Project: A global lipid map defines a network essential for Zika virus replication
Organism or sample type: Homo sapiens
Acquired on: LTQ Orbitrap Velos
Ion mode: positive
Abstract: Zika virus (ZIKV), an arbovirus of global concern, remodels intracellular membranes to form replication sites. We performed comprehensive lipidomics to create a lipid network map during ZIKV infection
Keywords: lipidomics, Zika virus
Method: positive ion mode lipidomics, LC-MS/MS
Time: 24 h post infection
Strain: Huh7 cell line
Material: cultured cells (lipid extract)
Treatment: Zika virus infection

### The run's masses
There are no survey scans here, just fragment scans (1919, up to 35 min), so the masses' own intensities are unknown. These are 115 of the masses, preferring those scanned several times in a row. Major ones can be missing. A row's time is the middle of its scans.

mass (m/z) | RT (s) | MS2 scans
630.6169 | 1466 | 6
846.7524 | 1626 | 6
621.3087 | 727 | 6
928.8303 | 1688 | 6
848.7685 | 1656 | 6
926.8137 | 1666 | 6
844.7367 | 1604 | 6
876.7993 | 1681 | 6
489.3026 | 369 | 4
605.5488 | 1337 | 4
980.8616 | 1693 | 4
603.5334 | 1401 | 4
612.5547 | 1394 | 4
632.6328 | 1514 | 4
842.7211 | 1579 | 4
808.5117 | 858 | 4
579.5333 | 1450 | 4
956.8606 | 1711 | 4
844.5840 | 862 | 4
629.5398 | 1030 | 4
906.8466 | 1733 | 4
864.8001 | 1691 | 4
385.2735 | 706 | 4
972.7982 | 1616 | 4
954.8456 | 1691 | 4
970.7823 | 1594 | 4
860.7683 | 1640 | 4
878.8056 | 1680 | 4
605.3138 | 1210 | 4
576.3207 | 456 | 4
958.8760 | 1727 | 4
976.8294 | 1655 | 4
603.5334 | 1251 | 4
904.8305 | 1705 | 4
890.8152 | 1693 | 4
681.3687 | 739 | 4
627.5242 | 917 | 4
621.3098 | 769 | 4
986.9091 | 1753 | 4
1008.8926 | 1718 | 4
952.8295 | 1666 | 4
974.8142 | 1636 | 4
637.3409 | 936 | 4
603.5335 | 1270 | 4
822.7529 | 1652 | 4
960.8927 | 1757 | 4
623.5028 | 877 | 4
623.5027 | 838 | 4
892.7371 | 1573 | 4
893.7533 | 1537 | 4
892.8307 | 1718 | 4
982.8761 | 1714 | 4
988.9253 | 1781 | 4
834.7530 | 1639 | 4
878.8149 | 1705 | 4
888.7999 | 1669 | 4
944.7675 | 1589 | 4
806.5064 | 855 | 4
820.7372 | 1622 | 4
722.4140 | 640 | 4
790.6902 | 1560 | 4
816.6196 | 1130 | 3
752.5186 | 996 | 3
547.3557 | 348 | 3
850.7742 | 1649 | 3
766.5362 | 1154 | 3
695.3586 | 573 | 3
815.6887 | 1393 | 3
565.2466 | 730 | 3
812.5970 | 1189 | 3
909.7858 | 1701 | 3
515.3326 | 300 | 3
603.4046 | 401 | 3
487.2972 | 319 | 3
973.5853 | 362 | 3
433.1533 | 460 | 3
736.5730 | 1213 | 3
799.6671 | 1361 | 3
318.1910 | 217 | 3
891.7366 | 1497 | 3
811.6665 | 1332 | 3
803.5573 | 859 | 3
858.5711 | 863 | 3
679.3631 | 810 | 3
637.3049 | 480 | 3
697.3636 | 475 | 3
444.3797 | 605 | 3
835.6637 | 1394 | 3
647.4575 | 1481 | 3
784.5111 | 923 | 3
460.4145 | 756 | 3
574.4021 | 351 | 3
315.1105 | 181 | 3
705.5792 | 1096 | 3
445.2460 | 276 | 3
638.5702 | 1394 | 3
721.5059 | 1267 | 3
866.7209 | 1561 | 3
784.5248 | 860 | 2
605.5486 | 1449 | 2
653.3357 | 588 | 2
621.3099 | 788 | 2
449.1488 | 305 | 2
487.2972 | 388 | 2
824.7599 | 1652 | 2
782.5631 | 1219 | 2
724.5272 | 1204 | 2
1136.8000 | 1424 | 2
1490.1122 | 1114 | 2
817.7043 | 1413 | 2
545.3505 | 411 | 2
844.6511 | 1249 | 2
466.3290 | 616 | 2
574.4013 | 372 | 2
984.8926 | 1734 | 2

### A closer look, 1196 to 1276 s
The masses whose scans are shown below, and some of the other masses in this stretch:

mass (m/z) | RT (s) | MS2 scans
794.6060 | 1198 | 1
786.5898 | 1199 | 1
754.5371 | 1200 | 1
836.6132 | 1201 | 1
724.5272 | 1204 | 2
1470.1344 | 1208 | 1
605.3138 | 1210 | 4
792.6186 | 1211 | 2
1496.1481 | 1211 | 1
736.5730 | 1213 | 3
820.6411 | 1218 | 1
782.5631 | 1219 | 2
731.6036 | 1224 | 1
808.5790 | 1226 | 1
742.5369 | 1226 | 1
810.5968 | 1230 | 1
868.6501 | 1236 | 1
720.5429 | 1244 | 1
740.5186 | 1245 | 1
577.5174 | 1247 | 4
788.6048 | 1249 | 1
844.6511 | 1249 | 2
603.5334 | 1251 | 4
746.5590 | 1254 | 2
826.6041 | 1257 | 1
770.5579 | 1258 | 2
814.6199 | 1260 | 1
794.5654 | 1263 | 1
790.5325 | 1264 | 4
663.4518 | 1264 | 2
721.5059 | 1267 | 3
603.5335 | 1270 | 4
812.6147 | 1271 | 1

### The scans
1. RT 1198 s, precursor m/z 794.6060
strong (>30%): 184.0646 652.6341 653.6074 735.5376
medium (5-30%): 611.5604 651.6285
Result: Best ion formula, uncertain: C46H85NO7P+. A better scan would help confirm this.

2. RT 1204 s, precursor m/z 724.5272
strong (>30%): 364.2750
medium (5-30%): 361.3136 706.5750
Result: The ion is C41H75NO7P+. A better scan would help confirm this.

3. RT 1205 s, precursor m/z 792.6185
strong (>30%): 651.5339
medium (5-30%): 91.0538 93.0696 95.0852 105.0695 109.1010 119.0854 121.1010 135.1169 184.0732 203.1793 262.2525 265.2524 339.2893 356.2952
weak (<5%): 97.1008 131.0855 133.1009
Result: Small ions: 135.1169 C10H15+, 121.1010 C9H13+, 119.0854 C9H11+, 109.1010 C8H13+, 105.0695 C8H9+, 95.0852 C7H11+, 93.0696 C7H9+, 91.0538 C7H7+. No confident formula. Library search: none.

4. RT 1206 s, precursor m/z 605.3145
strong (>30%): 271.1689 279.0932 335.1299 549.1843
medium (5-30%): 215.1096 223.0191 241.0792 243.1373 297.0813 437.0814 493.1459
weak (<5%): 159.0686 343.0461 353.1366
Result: The ion is C33H51O6P2+. A better scan would help confirm this.

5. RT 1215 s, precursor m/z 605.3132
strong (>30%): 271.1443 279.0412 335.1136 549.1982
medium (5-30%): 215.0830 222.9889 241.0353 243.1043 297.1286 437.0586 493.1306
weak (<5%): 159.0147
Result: The ion is C33H51O6P2+. A better scan would help confirm this. Much of the strong signal is not assigned to this ion.

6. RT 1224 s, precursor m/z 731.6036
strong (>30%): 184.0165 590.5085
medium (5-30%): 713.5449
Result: Best ion formula, uncertain: C41H84N2O6P+. A better scan would help confirm this.
Assigned peaks:
- m/z 184.0165 C7H7NO3P+

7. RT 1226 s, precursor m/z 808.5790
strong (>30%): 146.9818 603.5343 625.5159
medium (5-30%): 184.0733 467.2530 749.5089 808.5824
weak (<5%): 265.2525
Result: The ion is C44H84NNaO8P+.
Assigned peaks:
- m/z 808.5824 C44H84NNaO8P+ precursor
- m/z 749.5089 C41H75NaO8P+ (C3H9N lost)
- m/z 603.5343 C39H71O4+
- m/z 467.2530 C23H41NaO6P+
- m/z 265.2525 C18H33O+
- m/z 146.9818 C2H5NaO4P+

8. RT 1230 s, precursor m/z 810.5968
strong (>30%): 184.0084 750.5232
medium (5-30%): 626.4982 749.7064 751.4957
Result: Best ion formula, uncertain: C46H85NO8P+.

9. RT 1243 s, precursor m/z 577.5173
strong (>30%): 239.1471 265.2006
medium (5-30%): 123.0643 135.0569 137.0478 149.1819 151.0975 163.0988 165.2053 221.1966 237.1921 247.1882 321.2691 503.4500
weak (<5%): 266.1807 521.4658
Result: The ion is C37H69O4+. A better scan would help confirm this.

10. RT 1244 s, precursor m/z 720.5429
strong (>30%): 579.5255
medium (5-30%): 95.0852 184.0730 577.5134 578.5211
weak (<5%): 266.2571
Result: Precursor loses C2H8NO4P to 579.5255. Small ions: 95.0852 C7H11+. No confident formula. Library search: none.

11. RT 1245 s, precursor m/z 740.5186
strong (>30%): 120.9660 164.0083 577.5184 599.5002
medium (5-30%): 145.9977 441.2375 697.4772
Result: Likely formula C39H76NO8P ([M+Na]+, ion C39H76NNaO8P+).
Assigned peaks:
- m/z 697.4772 C37H71NaO8P+ (C2H5N lost)
- m/z 599.5002 C37H68NaO4+
- m/z 441.2375 C21H39NaO6P+
- m/z 164.0083 C2H8NNaO4P+
- m/z 145.9977 C2H6NNaO3P+

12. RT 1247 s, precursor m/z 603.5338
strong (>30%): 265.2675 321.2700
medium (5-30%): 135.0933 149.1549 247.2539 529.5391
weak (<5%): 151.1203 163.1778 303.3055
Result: The ion is C39H71O4+. A better scan would help confirm this. Much of the strong signal is not assigned to this ion.

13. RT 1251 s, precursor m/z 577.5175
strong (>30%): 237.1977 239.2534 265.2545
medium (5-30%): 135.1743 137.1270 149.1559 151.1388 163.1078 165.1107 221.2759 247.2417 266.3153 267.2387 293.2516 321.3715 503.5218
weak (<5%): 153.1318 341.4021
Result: Best ion formula, uncertain: C37H69O4+.

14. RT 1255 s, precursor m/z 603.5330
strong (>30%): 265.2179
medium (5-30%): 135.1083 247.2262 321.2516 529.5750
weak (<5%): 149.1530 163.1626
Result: The ion is C39H71O4+. A better scan would help confirm this.

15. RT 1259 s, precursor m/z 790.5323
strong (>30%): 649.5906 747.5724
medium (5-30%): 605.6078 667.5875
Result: Best ion formula, uncertain: C43H78NNaO8P+. A better scan would help confirm this. Much of the strong signal is not assigned to this ion.

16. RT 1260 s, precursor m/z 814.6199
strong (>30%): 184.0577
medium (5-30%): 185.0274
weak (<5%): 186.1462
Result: Best ion formula, uncertain: C46H87NO8P+. What was isolated is the M+2 isotope of that ion.

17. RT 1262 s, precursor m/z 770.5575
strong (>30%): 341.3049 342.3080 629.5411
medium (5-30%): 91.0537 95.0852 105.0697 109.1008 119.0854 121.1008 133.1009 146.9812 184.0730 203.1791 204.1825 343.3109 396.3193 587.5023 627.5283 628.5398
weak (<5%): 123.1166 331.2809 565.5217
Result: Precursor loses C2H8NO4P to 629.5411. Small ions: 133.1009 C10H13+, 121.1008 C9H13+, 119.0854 C9H11+, 109.1008 C8H13+, 105.0697 C8H9+, 95.0852 C7H11+, 91.0537 C7H7+. No confident formula. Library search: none.

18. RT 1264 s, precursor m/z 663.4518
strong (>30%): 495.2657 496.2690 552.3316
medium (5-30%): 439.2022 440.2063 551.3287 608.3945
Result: [M+H]+ of C42H63O4P, probably Tris(2,4-di-tert-butylphenyl)phosphate, CC(C)(C)c1ccc(OP(=O)(Oc2ccc(C(C)(C)C)cc2C(C)(C)C)Oc2ccc(C(C)(C)C)cc2C(C)(C)C)c(C(C)(C)C)c1.

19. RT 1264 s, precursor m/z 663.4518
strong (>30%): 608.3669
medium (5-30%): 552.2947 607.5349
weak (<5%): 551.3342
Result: The ion is C42H64O4P+. A better scan would help confirm this. Much of the strong signal is not assigned to this ion.

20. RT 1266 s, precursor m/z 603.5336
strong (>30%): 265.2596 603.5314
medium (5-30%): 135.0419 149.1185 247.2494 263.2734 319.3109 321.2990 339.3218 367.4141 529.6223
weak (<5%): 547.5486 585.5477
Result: The ion is C39H71O4+. A better scan would help confirm this. Much of the strong signal is not assigned to this ion.

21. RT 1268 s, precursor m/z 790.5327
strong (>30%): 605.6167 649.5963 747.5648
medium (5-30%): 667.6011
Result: Best ion formula, uncertain: C43H78NNaO8P+. A better scan would help confirm this. Much of the strong signal is not assigned to this ion.

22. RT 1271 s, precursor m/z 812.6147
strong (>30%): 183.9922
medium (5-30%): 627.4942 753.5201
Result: Best ion formula, uncertain: C46H87NO8P+. A better scan would help confirm this.
Assigned peaks:
- m/z 627.4942 C33H72O8P+
- m/z 183.9922 C7H5O4P+•

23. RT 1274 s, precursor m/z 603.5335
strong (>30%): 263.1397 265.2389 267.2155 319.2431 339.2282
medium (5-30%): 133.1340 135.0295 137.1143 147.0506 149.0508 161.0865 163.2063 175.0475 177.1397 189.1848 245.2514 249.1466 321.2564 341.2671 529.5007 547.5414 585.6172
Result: Best ion formula, uncertain: C39H71O4+.

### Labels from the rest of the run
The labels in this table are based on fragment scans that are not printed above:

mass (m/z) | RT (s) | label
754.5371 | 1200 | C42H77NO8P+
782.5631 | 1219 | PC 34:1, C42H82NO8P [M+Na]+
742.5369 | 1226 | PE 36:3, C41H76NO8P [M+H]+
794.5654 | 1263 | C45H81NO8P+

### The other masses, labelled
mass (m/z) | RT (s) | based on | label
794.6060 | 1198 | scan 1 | tentatively C46H85NO7P+
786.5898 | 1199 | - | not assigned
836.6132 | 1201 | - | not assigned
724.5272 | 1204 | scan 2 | probably C41H75NO7P+
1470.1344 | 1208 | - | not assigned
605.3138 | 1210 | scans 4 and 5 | probably C33H51O6P2+
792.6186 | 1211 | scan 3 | not assigned
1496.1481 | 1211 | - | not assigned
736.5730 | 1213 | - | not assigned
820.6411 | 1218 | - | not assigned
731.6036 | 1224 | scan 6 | tentatively C41H84N2O6P+
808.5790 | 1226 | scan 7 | C44H84NNaO8P+
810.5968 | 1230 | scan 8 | tentatively C46H85NO8P+
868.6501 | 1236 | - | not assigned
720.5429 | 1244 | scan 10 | not assigned
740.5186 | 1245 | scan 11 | probably C39H76NO8P [M+Na]+
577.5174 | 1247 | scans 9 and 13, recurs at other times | probably C37H69O4+ (perhaps background, or a peak's tail)
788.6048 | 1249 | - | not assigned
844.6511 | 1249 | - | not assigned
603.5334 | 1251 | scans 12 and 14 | probably C39H71O4+ (the spectrum may be mixed)
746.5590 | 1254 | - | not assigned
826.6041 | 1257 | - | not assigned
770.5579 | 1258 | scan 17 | not assigned
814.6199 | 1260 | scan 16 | perhaps an isotope peak of C46H87NO8P+
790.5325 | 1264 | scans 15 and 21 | tentatively C43H78NNaO8P+ (the spectrum may be mixed)
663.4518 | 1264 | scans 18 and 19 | likely Tris(2,4-di-tert-butylphenyl)phosphate, C42H63O4P [M+H]+, usually a lab contaminant
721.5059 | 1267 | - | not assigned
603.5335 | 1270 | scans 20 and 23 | probably C39H71O4+ (the spectrum may be mixed)
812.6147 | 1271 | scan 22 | tentatively C46H87NO8P+